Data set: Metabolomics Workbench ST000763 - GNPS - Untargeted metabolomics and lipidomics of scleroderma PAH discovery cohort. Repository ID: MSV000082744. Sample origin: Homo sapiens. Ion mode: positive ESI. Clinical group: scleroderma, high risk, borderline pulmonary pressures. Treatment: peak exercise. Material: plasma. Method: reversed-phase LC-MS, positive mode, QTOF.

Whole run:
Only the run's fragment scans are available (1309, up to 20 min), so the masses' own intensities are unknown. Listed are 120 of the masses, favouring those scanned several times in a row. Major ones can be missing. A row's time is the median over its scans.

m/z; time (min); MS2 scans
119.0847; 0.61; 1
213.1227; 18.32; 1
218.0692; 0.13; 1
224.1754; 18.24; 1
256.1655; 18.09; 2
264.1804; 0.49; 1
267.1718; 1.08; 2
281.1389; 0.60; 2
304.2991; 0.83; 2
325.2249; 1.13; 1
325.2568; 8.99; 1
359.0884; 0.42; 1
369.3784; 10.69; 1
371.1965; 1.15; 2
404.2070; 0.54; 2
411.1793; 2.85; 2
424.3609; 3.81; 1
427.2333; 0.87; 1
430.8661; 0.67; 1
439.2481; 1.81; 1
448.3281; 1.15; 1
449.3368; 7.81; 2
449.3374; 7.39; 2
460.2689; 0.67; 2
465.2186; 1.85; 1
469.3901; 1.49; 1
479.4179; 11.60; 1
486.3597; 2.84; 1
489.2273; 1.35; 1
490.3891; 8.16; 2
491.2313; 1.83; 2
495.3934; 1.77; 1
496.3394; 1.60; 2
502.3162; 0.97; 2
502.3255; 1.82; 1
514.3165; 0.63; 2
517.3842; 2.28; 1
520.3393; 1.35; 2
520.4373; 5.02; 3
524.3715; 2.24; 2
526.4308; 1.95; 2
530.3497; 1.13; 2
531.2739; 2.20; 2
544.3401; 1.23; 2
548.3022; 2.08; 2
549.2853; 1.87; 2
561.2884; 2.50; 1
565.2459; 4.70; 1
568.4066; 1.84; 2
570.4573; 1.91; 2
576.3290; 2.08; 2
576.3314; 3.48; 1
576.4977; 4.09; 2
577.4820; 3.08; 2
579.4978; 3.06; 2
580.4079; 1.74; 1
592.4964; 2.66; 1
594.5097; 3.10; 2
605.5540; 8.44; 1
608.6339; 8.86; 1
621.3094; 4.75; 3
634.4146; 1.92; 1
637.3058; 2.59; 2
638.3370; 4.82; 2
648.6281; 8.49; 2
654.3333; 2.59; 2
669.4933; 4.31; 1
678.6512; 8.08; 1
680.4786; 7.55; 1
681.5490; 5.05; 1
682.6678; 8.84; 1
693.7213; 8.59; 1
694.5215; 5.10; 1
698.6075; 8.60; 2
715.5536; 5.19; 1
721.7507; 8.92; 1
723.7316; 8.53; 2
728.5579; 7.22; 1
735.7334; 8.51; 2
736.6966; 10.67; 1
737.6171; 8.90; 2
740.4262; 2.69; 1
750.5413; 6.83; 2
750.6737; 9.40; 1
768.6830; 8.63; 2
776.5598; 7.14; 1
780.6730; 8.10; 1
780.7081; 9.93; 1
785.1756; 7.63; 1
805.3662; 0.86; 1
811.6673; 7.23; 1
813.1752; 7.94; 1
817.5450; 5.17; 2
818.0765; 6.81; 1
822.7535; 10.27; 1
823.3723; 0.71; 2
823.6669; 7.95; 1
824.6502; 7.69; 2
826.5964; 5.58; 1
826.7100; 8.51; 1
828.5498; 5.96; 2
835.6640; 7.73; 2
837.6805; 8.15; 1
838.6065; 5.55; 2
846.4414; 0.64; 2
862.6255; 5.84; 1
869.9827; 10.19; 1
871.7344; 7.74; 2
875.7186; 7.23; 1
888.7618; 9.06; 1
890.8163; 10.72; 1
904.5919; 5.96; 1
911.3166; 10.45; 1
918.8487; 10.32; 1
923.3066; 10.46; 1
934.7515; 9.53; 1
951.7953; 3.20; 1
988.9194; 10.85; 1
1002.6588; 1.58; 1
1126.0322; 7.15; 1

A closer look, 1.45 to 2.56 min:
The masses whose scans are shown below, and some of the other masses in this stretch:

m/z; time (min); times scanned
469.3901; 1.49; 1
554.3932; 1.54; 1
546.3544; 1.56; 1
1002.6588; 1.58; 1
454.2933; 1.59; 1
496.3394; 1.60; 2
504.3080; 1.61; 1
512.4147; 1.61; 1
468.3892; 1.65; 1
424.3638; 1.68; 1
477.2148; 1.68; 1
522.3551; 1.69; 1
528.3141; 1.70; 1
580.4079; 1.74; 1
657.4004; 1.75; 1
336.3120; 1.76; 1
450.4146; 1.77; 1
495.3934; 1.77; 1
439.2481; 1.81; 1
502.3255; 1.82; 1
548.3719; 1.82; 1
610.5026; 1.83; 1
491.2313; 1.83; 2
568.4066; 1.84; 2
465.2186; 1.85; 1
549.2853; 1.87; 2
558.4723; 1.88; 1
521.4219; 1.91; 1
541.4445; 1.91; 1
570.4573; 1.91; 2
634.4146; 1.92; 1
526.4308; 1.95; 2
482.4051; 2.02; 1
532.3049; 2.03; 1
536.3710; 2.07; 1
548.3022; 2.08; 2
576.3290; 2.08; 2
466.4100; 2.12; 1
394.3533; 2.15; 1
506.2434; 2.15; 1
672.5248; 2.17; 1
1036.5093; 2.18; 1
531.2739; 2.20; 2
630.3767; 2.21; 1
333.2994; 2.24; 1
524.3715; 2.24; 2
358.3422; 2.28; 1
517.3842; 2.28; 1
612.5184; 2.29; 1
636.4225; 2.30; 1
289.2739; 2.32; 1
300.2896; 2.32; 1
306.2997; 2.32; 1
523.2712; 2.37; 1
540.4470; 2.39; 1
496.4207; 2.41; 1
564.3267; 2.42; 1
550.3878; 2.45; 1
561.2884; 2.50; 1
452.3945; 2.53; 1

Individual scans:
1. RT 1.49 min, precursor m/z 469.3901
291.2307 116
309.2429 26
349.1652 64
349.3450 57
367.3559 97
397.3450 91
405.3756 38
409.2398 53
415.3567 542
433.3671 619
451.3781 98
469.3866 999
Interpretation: Likely formula C28H52O5 ([M+H]+, ion C28H53O5+).
Peaks: 309.2429 C19H33O3+; 349.3450 C24H45O+; 367.3559 C24H47O2+; 397.3450 C28H45O+; 405.3756 C27H49O2+ loss of CH2O2 + H2O; 415.3567 C28H47O2+ loss of 3 H2O; 433.3671 C28H49O3+ loss of 2 H2O; 451.3781 C28H51O4+ loss of H2O; 469.3866 C28H53O5+ precursor

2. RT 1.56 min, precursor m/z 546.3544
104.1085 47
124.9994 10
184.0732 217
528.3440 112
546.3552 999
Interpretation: [M+H]+ of LPC 20:3, C28H52NO7P (rule-based lipid annotation).
Peaks: 124.9994 C2H6O4P+; 184.0732 C5H15NO4P+; 528.3440 C28H51NO6P+ loss of H2O; 546.3552 C28H53NO7P+ precursor

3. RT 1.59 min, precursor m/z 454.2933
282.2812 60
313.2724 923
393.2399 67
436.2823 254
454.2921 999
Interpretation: Level 3: LPE 16:0 | C21H44NO7P | [M+H]+.
Peaks: 282.2812 C18H36NO+; 313.2724 C19H37O3+; 393.2399 C19H38O6P+ loss of C2H7NO; 436.2823 C21H43NO6P+ loss of H2O; 454.2921 C21H45NO7P+ precursor

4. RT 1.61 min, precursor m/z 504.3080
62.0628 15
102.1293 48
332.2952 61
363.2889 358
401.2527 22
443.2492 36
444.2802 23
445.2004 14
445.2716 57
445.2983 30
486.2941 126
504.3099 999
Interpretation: Lipid: LPE 20:3 (C25H46NO7P, [M+H]+).
Peaks: 332.2952 C22H38NO+; 363.2889 C23H39O3+; 445.2716 C23H42O6P+ loss of C2H5NO; 504.3099 C25H47NO7P+ precursor

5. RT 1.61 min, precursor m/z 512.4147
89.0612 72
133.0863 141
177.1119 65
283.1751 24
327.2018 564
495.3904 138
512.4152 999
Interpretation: Likely formula C26H54O8 ([M+NH4]+, ion C26H58NO8+).
Structure candidates for C26H54O8 [M+NH4]+, most likely first: Dodecylheptaglycol, CCCCCCCCCCCCOCCOCCOCCOCCOCCOCCOCCO (0.18); CCCCCCCCCCC(C)OCCOCCOCCOCCOCCOCCOCCO (in silico) (0.07); CCCCCCCC(CCCC)OCCOCCOCCOCCOCCOCCOCCO (0.06); none of these (0.69)
Peaks: 133.0863 C6H13O3+; 177.1119 C8H17O4+; 283.1751 C12H27O7+; 327.2018 C14H31O8+; 495.3904 C26H55O8+ loss of NH3; 512.4152 C26H58NO8+ precursor

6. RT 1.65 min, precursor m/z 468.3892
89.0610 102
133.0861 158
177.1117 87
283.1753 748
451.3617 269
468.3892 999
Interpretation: Likely formula C24H50O7 ([M+NH4]+, ion C24H54NO7+).
Structure candidates for C24H50O7 [M+NH4]+, most likely first: Hexaethylene glycol monododecyl ether, CCCCCCCCCCCCOCCOCCOCCOCCOCCOCCO (0.45); CCCCCCCCCCC(C)OCCOCCOCCOCCOCCOCCO (in silico) (0.04); CCCCCCCC(CCCC)OCCOCCOCCOCCOCCOCCO (0.03); none of these (0.48)
Peaks: 283.1753 C12H27O7+; 451.3617 C24H51O7+ loss of NH3; 468.3892 C24H54NO7+ precursor

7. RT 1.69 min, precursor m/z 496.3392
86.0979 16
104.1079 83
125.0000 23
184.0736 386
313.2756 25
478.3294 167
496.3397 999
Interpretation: Fragments are those of a lysophosphatidylcholine. Mass fits LPC 16:0, C24H50NO7P, as [M+H]+.
Peaks: 104.1079 C5H14NO+; 125.0000 C2H6O4P+; 184.0736 C5H15NO4P+; 313.2756 C19H37O3+; 478.3294 C24H49NO6P+ loss of H2O; 496.3397 C24H51NO7P+ precursor

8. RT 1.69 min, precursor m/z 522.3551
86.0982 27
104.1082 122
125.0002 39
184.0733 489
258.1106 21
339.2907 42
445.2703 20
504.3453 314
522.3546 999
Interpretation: Lipid: LPC 18:1 (C26H52NO7P, [M+H]+).
Peaks: 104.1082 C5H14NO+; 125.0002 C2H6O4P+; 184.0733 C5H15NO4P+; 258.1106 C8H21NO6P+; 339.2907 C21H39O3+; 445.2703 C23H42O6P+; 504.3453 C26H51NO6P+ loss of H2O; 522.3546 C26H53NO7P+ precursor

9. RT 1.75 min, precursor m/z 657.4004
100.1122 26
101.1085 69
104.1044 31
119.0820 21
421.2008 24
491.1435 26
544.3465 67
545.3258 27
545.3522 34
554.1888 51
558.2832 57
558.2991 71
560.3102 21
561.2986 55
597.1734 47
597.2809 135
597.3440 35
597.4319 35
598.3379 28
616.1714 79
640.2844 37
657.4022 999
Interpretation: Small ions: 101.1085 C5H13N2+, 100.1122 C6H14N+. No formula scored well. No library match.

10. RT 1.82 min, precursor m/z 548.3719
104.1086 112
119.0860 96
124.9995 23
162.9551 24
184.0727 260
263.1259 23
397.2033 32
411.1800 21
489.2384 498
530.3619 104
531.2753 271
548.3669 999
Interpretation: LPC 20:2, C28H54NO7P, [M+H]+; lysophosphatidylcholine by its class-specific fragments.
Peaks: 119.0860 C9H11+; 124.9995 C2H6O4P+; 184.0727 C5H15NO4P+; 530.3619 C28H53NO6P+ loss of H2O; 548.3669 C28H55NO7P+ precursor

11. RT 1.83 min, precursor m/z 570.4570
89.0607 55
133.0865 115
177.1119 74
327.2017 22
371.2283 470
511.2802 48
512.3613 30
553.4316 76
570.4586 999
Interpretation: Likely formula C29H60O9 ([M+NH4]+, ion C29H64NO9+).
Structure candidates for C29H60O9 [M+NH4]+, most likely first: CCCCCCCCCCCC(C)OCCOCCOCCOCCOCCOCCOCCOCCO (0.23); CCCCCCCCCCCCCOCCOCCOCCOCCOCCOCCOCCOCCO (0.06); CCCCCCC(CCCCCC)OCCOCCOCCOCCOCCOCCOCCOCCO (in silico) (0.03); none of these (0.68)
Peaks: 89.0607 C4H9O2+; 133.0865 C6H13O3+; 177.1119 C8H17O4+; 327.2017 C14H31O8+; 371.2283 C16H35O9+; 553.4316 C29H61O9+ loss of NH3; 570.4586 C29H64NO9+ precursor

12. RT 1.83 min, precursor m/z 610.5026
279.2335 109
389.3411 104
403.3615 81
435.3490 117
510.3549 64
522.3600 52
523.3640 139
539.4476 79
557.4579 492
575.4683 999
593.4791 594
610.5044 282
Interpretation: Likely formula C36H64O6 ([M+NH4]+, ion C36H68NO6+).
Peaks: 279.2335 C18H31O2+; 389.3411 C26H45O2+; 435.3490 C27H47O4+; 539.4476 C36H59O3+; 557.4579 C36H61O4+ loss of 2 H2O + NH3; 575.4683 C36H63O5+ loss of H2O + NH3; 593.4791 C36H65O6+ loss of NH3; 610.5044 C36H68NO6+ precursor

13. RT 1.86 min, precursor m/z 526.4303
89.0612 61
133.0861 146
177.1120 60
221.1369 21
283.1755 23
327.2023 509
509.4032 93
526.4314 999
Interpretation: Likely formula C27H56O8 ([M+NH4]+, ion C27H60NO8+).
Peaks: 283.1755 C12H27O7+; 327.2023 C14H31O8+; 509.4032 C27H57O8+ loss of NH3; 526.4314 C27H60NO8+ precursor

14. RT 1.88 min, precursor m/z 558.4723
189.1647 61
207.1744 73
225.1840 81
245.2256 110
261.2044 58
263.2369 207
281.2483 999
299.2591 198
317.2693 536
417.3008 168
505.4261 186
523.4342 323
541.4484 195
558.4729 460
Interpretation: Best ion formula, uncertain: C32H64NO6+.
Peaks: 189.1647 C14H21+; 207.1744 C14H23O+; 225.1840 C14H25O2+; 245.2256 C18H29+; 263.2369 C18H31O+; 281.2483 C18H33O2+; 299.2591 C18H35O3+; 317.2693 C18H37O4+; 505.4261 C32H57O4+ loss of 2 H2O + NH3; 523.4342 C32H59O5+ loss of H2O + NH3; 541.4484 C32H61O6+ loss of NH3; 558.4729 C32H64NO6+ precursor

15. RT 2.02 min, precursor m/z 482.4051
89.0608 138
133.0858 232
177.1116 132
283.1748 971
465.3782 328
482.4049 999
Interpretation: Likely formula C25H52O7 ([M+NH4]+, ion C25H56NO7+).
Structure candidates for C25H52O7 [M+NH4]+, most likely first: CCCCCCCCCCCCCOCCOCCOCCOCCOCCOCCO (0.22); CCCCCCCCCCCC(C)OCCOCCOCCOCCOCCOCCO (in silico) (0.10); none of these (0.68)
Peaks: 283.1748 C12H27O7+; 465.3782 C25H53O7+ loss of NH3; 482.4049 C25H56NO7+ precursor

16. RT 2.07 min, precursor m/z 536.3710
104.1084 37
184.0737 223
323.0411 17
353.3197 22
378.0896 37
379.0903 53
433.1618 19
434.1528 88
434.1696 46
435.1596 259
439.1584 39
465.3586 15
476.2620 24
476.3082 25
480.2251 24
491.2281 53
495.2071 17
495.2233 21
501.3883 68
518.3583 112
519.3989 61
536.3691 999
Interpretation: Fragments are those of a lysophosphatidylcholine. Mass fits LPC 19:1, C27H54NO7P, as [M+H]+. The chain is known only by its carbons and double bonds.
Peaks: 184.0737 C5H15NO4P+; 353.3197 C26H41+; 518.3583 C27H53NO6P+ loss of H2O; 536.3691 C27H55NO7P+ precursor

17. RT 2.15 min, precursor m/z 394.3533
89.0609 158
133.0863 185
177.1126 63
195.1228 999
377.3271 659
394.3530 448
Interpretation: Likely formula C21H44O5 ([M+NH4]+, ion C21H48NO5+).
Structure candidates for C21H44O5 [M+NH4]+, most likely first: 2-[2-[2-(2-tridecoxyethoxy)ethoxy]ethoxy]ethanol, CCCCCCCCCCCCCOCCOCCOCCOCCO (0.26); 2-[2-[2-[2-(11-methyldodecoxy)ethoxy]ethoxy]ethoxy]ethanol, CC(C)CCCCCCCCCCOCCOCCOCCOCCO (0.03); none of these (0.71)
Peaks: 195.1228 C8H19O5+; 377.3271 C21H45O5+ loss of NH3; 394.3530 C21H48NO5+ precursor

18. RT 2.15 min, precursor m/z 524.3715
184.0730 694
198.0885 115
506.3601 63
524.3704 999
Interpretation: Composition C26H55NO7P+; not identified further. Likely class: Glycerophospholipids.
Peaks: 184.0730 C5H15NO4P+; 198.0885 C6H17NO4P+; 506.3601 C26H53NO6P+ loss of H2O; 524.3704 C26H55NO7P+ precursor

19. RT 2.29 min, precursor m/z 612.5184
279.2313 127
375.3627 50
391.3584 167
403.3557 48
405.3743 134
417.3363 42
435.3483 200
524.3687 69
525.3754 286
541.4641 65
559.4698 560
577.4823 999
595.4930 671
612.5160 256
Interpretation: Likely formula C36H66O6 ([M+NH4]+, ion C36H70NO6+).
Peaks: 279.2313 C18H31O2+; 375.3627 C26H47O+; 391.3584 C26H47O2+; 405.3743 C27H49O2+; 541.4641 C36H61O3+; 559.4698 C36H63O4+ loss of 2 H2O + NH3; 577.4823 C36H65O5+ loss of H2O + NH3; 595.4930 C36H67O6+ loss of NH3; 612.5160 C36H70NO6+ precursor

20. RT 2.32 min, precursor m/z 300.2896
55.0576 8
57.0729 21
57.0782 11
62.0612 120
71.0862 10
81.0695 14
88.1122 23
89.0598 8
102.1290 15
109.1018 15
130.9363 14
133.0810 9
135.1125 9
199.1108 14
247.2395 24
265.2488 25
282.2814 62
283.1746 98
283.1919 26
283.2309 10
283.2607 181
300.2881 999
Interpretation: [M+H]+ of NAE 16:0, C18H37NO2 (rule-based lipid annotation).
Peaks: 62.0612 C2H8NO+; 71.0862 C5H11+; 81.0695 C6H9+; 88.1122 C5H14N+; 102.1290 C6H16N+; 109.1018 C8H13+; 282.2814 C18H36NO+ loss of H2O; 300.2881 C18H38NO2+ precursor

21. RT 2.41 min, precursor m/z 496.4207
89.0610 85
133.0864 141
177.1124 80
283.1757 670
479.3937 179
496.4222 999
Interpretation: Likely formula C26H54O7 ([M+NH4]+, ion C26H58NO7+). Likely class: Organooxygen compounds.
Peaks: 283.1757 C12H27O7+; 479.3937 C26H55O7+ loss of NH3; 496.4222 C26H58NO7+ precursor

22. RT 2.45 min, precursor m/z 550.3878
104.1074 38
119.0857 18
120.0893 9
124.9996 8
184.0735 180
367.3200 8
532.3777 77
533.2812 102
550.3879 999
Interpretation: Lipid: LPC 20:1 (C28H56NO7P, [M+H]+). Double-bond position and branching are not determined.
Peaks: 104.1074 C5H14NO+; 119.0857 C9H11+; 124.9996 C2H6O4P+; 184.0735 C5H15NO4P+; 367.3200 C23H43O3+; 532.3777 C28H55NO6P+ loss of H2O; 550.3879 C28H57NO7P+ precursor

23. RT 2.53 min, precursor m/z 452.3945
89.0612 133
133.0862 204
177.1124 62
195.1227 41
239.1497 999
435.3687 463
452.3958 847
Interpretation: Likely formula C24H50O6 ([M+NH4]+, ion C24H54NO6+). Likely class: Organooxygen compounds.
Structure candidates for C24H50O6 [M+NH4]+, most likely first: CCCCCCCCCCCCCCOCCOCCOCCOCCOCCO (0.43); CCCCCCCCCCCCC(C)OCCOCCOCCOCCOCCO (in silico) (0.05); none of these (0.52)
Peaks: 195.1227 C8H19O5+; 239.1497 C10H23O6+; 435.3687 C24H51O6+ loss of NH3; 452.3958 C24H54NO6+ precursor

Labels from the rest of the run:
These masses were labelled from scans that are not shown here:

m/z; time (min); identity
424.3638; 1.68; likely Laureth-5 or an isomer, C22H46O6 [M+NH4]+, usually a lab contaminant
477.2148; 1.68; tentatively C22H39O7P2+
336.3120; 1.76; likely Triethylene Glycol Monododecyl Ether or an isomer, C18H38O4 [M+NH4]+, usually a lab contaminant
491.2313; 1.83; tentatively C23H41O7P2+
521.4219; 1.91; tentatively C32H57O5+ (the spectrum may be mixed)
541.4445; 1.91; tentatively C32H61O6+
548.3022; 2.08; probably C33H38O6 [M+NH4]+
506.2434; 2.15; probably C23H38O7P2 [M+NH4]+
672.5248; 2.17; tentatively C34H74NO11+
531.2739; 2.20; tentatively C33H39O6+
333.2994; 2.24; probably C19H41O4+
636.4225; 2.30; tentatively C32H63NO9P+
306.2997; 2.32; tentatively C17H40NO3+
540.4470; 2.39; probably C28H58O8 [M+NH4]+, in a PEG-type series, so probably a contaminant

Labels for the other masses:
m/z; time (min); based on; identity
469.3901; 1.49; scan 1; probably C28H52O5 [M+H]+
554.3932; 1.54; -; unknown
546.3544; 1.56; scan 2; LPC 20:3, C28H52NO7P [M+H]+
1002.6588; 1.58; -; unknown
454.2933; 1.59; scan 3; LPE 16:0, C21H44NO7P [M+H]+
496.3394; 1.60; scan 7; LPC 16:0, C24H50NO7P [M+H]+
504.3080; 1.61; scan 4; LPE 20:3, C25H46NO7P [M+H]+
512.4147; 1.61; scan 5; probably C26H54O8 [M+NH4]+, in a PEG-type series, so probably a contaminant
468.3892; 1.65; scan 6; probably C24H50O7 [M+NH4]+, in a PEG-type series, so probably a contaminant
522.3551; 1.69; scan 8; LPC 18:1, C26H52NO7P [M+H]+
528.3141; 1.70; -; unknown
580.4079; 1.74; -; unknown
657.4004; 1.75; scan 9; unknown
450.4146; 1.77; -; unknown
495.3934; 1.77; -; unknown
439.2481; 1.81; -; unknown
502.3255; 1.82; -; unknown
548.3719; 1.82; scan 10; LPC 20:2, C28H54NO7P [M+H]+
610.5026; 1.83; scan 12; probably C36H64O6 [M+NH4]+
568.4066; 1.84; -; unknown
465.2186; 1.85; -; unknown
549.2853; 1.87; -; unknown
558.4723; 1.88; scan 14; tentatively C32H64NO6+
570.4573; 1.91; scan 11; probably C29H60O9 [M+NH4]+
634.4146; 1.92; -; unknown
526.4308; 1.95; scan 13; probably C27H56O8 [M+NH4]+
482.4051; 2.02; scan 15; probably C25H52O7 [M+NH4]+
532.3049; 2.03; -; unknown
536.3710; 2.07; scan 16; LPC 19:1, C27H54NO7P [M+H]+
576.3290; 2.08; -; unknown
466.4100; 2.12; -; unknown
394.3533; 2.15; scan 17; probably C21H44O5 [M+NH4]+
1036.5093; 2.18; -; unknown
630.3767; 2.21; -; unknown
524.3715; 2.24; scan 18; C26H55NO7P+
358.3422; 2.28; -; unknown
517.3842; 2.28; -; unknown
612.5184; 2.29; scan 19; probably C36H66O6 [M+NH4]+
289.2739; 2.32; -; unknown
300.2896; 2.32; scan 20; NAE 16:0, C18H37NO2 [M+H]+
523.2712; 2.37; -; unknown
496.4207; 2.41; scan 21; probably C26H54O7 [M+NH4]+, in a PEG-type series, so probably a contaminant
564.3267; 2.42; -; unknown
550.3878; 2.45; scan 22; LPC 20:1, C28H56NO7P [M+H]+
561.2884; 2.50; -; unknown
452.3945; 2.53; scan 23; probably C24H50O6 [M+NH4]+, in a PEG-type series, so probably a contaminant